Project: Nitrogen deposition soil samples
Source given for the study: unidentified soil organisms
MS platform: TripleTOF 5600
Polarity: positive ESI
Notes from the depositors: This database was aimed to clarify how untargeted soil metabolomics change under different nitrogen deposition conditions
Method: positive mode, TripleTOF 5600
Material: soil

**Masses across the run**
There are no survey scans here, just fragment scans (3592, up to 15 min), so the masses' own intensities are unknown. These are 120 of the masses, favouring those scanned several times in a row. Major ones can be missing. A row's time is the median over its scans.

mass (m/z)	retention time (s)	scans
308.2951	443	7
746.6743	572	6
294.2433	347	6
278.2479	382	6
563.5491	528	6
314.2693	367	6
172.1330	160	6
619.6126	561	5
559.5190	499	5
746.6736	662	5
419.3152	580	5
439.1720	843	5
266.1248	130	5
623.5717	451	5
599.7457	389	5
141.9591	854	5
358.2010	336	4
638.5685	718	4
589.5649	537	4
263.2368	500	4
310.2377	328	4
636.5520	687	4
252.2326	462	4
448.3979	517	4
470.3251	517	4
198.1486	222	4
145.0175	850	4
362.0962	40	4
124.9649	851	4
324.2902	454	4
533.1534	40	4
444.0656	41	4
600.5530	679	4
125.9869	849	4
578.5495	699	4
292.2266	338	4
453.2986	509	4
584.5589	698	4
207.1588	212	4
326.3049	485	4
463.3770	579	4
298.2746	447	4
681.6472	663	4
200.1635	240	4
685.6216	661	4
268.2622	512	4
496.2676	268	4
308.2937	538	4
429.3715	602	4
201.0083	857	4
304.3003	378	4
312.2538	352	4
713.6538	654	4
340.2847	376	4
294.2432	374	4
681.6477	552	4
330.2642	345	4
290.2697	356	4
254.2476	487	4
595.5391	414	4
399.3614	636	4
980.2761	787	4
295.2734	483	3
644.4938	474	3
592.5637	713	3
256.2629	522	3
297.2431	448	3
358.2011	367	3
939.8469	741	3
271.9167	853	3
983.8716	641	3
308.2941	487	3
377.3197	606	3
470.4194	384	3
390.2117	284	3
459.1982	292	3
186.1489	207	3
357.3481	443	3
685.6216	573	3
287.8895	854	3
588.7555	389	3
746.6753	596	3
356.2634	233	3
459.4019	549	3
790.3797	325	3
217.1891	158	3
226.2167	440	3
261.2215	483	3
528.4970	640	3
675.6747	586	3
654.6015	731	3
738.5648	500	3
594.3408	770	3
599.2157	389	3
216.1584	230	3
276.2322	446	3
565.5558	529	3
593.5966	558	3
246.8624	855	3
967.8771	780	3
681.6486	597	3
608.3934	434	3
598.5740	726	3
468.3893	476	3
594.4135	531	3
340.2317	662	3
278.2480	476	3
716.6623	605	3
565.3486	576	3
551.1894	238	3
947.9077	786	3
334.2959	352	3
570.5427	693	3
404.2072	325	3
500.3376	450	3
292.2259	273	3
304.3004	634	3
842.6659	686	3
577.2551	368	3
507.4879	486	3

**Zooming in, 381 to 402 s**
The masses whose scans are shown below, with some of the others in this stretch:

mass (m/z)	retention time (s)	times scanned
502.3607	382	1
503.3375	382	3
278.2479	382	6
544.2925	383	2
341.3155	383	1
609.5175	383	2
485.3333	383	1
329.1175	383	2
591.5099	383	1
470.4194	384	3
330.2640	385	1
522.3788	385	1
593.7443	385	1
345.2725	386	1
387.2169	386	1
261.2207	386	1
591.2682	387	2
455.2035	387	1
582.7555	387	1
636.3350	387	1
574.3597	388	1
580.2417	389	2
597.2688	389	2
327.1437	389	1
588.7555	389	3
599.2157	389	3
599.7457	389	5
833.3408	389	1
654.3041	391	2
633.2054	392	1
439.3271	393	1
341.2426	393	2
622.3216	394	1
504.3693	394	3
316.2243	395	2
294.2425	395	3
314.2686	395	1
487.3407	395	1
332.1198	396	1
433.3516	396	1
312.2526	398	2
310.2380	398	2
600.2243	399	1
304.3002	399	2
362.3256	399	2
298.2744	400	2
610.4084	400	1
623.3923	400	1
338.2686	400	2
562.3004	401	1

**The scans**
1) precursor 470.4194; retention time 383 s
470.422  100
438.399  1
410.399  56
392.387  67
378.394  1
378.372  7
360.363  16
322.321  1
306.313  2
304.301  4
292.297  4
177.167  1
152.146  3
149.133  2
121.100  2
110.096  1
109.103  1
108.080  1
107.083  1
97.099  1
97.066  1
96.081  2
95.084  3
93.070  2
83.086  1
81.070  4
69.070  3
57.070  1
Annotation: Likely formula C28H55NO4 ([M+H]+, ion C28H56NO4+).
Peak assignments:
69.070 C5H9+
81.070 C6H9+
360.363 C25H46N+
378.372 C25H48NO+ (loss of C3H8O3)
392.387 C26H50NO+ (loss of C2H6O3)
410.399 C26H52NO2+ (loss of C2H4O2)
470.422 C28H56NO4+ (precursor)

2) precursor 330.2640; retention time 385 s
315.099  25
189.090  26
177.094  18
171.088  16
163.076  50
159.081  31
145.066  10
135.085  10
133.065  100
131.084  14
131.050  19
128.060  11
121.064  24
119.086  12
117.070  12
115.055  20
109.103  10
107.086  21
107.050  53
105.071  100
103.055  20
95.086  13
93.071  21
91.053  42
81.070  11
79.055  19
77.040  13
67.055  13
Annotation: Best ion formula, uncertain: C18H36NO4+.
Peak assignments:
67.055 C5H7+
77.040 C6H5+
79.055 C6H7+
81.070 C6H9+
91.053 C7H7+
93.071 C7H9+
95.086 C7H11+
103.055 C8H7+
105.071 C8H9+
107.050 C7H7O+
107.086 C8H11+
115.055 C9H7+
117.070 C9H9+
119.086 C9H11+
121.064 C8H9O+
131.050 C9H7O+
133.065 C9H9O+
145.066 C10H9O+
159.081 C11H11O+
163.076 C10H11O2+

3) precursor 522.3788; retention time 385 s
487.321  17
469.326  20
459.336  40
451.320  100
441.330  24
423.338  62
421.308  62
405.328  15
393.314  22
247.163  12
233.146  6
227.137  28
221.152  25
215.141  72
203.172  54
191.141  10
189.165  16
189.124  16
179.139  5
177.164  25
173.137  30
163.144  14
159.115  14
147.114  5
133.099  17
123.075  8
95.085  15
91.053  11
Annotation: Best ion formula, uncertain: C30H52NO6+.
Peak assignments:
91.053 C7H7+
95.085 C7H11+
177.164 C13H21+
189.165 C14H21+
221.152 C14H21O2+
393.314 C28H41O+
421.308 C29H41O2+
451.320 C30H43O3+

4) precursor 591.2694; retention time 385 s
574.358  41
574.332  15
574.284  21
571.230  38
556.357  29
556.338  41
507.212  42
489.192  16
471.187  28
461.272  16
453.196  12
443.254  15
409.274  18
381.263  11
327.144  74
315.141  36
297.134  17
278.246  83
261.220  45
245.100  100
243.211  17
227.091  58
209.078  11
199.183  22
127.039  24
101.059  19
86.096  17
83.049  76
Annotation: Low-mass fragments fit 86.096 C5H12N+.

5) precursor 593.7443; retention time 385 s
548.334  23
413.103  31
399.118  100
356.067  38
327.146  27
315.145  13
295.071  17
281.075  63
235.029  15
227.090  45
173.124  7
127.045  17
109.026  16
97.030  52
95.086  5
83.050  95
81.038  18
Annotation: Low-mass fragments fit 97.030 C5H5O2+, 83.050 C5H7O+.

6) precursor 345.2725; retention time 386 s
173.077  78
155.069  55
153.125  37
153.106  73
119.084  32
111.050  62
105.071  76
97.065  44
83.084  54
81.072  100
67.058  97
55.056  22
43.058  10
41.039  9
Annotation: Low-mass fragments fit 105.071 C8H9+, 55.056 C4H7+, 41.039 C3H5+.

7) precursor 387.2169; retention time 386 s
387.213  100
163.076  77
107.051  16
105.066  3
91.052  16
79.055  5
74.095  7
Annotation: Best ion formula, uncertain: C23H31O5+. This scan alone may not settle the call.
Structure candidates for C23H30O5 [M+H]+, most likely first:
CC=Cc1ccc(OC(C)C(OC(C)C)c2ccc(O)c(CO)c2)c(OC)c1, p=0.09
CC=Cc1ccc(OC(C)C(OCCC)c2ccc(O)c(CO)c2)c(OC)c1, p=0.03
other, p=0.88
Peak assignments:
79.055 C6H7+
163.076 C10H11O2+
387.213 C23H31O5+ (precursor)

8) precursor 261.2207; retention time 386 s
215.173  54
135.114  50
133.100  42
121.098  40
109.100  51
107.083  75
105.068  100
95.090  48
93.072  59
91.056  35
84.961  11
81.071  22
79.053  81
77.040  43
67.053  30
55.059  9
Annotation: Best ion formula, uncertain: C18H29O+. This scan alone may not settle the call. Some main peaks are unassigned, so the spectrum may be mixed.

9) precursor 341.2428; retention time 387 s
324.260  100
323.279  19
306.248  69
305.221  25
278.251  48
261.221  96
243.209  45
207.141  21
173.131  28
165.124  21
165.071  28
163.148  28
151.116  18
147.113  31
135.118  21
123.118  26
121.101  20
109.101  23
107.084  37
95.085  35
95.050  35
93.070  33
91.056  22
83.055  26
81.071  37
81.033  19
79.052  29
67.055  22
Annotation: Mass differences fit 2 H2O to 305.221. Low-mass fragments fit 135.118 C10H15+, 123.118 C9H15+, 93.070 C7H9+, 81.071 C6H9+, 67.055 C5H7+.

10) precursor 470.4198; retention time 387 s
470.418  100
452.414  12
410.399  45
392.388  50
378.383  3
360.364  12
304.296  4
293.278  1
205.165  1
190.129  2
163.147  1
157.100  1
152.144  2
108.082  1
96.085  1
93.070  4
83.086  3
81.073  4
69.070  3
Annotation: Likely formula C28H55NO4 ([M+H]+, ion C28H56NO4+).
Peak assignments:
69.070 C5H9+
83.086 C6H11+
93.070 C7H9+
360.364 C25H46N+
392.388 C26H50NO+ (loss of C2H6O3)
410.399 C26H52NO2+ (loss of C2H4O2)
452.414 C28H54NO3+ (loss of H2O)
470.418 C28H56NO4+ (precursor)

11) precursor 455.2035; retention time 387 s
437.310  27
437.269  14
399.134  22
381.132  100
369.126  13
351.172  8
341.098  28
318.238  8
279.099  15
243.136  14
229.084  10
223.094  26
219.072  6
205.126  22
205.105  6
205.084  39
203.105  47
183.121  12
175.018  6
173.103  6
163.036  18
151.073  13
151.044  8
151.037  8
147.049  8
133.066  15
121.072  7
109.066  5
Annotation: Best ion formula, uncertain: C24H32NaO7+.
Peak assignments:
133.066 C9H9O+
151.037 C6H8NaO3+
151.073 C7H12NaO2+
163.036 C7H8NaO3+
223.094 C10H16NaO4+
229.084 C12H14NaO3+
279.099 C16H16NaO3+
341.098 C17H18NaO6+
381.132 C20H22NaO6+ (loss of C4H10O)

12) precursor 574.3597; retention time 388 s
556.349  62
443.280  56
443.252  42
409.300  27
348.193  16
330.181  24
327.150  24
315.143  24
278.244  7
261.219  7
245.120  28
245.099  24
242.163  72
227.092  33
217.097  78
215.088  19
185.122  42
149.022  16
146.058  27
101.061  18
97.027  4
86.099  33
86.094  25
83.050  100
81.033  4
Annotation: Mass differences fit H2O to 556.349. Low-mass fragments fit 83.050 C5H7O+.

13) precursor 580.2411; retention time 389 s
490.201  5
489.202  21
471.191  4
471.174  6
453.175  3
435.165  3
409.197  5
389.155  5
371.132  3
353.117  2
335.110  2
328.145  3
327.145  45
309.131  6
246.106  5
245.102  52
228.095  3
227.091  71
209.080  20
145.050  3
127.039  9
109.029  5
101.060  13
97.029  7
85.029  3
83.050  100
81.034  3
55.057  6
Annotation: Candidate ion formulas, none certain: C28H38NO12+, score 0.14.

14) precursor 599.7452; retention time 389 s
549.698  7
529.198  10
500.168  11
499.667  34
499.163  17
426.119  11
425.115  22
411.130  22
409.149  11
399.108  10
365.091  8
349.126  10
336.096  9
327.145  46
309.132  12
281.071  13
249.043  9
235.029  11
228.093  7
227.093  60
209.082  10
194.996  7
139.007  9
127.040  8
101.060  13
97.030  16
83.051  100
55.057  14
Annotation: Low-mass fragments fit 97.030 C5H5O2+, 83.051 C5H7O+.

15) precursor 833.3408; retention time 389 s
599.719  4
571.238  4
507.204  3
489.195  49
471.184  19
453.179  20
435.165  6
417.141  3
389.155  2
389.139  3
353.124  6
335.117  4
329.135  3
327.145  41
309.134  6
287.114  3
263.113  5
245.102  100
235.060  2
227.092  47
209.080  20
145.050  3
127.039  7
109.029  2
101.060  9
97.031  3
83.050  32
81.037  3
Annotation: Best ion formula, uncertain: C38H57O20+.
Peak assignments:
83.050 C5H7O+
101.060 C5H9O2+
127.039 C6H7O3+
209.080 C11H13O4+
227.092 C11H15O5+
245.102 C11H17O6+
263.113 C11H19O7+
309.134 C16H21O6+
327.145 C16H23O7+
353.124 C17H21O8+
435.165 C22H27O9+
471.184 C22H31O11+
489.195 C22H33O12+
571.238 C27H39O13+

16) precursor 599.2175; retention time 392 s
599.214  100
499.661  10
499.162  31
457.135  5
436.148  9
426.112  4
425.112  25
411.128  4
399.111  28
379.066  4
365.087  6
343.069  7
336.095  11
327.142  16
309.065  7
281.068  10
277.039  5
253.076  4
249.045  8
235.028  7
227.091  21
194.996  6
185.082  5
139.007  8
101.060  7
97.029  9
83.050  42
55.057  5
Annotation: Low-mass fragments fit 83.050 C5H7O+.

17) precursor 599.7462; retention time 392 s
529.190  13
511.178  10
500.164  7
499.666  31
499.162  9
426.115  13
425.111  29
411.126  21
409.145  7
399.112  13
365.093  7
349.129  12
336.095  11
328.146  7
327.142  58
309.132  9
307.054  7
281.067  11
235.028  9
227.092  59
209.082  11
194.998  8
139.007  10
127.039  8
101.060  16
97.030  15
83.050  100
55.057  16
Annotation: Low-mass fragments fit 97.030 C5H5O2+, 83.050 C5H7O+.

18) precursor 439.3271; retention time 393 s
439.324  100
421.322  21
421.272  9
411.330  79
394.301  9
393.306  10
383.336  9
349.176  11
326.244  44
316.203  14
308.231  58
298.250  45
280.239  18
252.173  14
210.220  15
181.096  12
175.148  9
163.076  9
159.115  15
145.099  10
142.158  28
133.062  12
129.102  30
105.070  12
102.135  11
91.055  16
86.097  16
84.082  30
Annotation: Mass differences fit CO to 411.330. Low-mass fragments fit 142.158 C9H20N+, 91.055 C7H7+, 86.097 C5H12N+, 84.082 C5H10N+. Candidate ion formulas, none certain: C23H43N4O4+, score 0.11.

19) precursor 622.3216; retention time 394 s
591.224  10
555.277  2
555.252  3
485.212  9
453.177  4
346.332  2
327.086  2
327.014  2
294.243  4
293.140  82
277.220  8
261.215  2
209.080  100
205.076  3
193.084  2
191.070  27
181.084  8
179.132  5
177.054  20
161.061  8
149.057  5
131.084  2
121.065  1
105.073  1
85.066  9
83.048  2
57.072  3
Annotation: [M+NH4]+ of C32H44O11; a weak lead is COc1cc(C(O)C(COC(=O)CC(C)C)Oc2c(OC)cc(C=CCOC(=O)CC(C)C)cc2OC)cc(OC)c1O or something close to it.
Structure candidates for C32H44O11 [M+NH4]+, most likely first:
COc1cc(C(O)C(COC(=O)CC(C)C)Oc2c(OC)cc(C=CCOC(=O)CC(C)C)cc2OC)cc(OC)c1O, p=0.34
COc1cc(C(OC(=O)CC(C)C)C(C)Oc2c(OC)cc(C(O)C(C)OC(=O)CC(C)C)cc2OC)cc2c1OCO2 (in silico), p=0.03
other, p=0.63
Peak assignments:
85.066 C5H9O+
161.061 C10H9O2+
177.054 C10H9O3+
191.070 C11H11O3+
209.080 C11H13O4+
293.140 C16H21O5+
453.177 C22H29O10+

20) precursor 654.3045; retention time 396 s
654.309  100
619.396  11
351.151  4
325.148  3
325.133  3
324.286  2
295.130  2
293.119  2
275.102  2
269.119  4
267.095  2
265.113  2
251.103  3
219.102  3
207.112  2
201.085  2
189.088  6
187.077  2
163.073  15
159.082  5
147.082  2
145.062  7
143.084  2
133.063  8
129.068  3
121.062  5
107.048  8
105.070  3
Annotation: Best ion formula, uncertain: C39H44NO8+. This scan alone may not settle the call.

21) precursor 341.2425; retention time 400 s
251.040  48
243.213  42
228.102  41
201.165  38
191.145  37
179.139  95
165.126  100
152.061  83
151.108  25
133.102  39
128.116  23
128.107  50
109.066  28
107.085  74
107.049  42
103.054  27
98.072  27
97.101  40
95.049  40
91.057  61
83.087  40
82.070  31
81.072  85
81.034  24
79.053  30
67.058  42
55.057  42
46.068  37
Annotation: Low-mass fragments fit 133.102 C10H13+, 107.085 C8H11+, 97.101 C7H13+, 83.087 C6H11+.

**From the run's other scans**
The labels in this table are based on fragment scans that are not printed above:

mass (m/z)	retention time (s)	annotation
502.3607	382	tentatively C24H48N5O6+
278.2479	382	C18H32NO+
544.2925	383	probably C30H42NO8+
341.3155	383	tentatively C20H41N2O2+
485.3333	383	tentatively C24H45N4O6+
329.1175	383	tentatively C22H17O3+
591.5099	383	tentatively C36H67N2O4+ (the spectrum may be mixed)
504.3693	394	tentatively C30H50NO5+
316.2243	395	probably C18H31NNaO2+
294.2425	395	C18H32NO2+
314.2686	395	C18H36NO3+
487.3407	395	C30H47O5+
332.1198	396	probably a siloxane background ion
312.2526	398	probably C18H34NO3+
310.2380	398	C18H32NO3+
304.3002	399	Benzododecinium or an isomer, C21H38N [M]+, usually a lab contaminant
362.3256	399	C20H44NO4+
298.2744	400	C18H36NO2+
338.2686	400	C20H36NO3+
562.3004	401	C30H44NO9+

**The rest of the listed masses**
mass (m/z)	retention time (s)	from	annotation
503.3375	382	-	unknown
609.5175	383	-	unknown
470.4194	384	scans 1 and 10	probably C28H55NO4 [M+H]+
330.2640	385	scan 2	tentatively C18H36NO4+
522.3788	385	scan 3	tentatively C30H52NO6+
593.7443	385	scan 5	unknown
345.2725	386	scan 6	unknown
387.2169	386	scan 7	tentatively C23H31O5+
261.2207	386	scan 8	tentatively C18H29O+ (the spectrum may be mixed)
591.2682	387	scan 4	unknown
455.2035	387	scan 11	tentatively C24H32NaO7+
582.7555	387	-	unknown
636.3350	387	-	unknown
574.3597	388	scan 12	unknown
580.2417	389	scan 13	unknown
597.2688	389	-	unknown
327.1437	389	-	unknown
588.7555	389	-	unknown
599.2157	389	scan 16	unknown
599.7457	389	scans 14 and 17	unknown
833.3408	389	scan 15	tentatively C38H57O20+
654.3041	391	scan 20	tentatively C39H44NO8+
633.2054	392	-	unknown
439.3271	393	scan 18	unknown
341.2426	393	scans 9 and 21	unknown
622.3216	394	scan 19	tentatively COc1cc(C(O)C(COC(=O)CC(C)C)Oc2c(OC)cc(C=CCOC(=O)CC(C)C)cc2OC)cc(OC)c1O or an isomer, C32H44O11 [M+NH4]+
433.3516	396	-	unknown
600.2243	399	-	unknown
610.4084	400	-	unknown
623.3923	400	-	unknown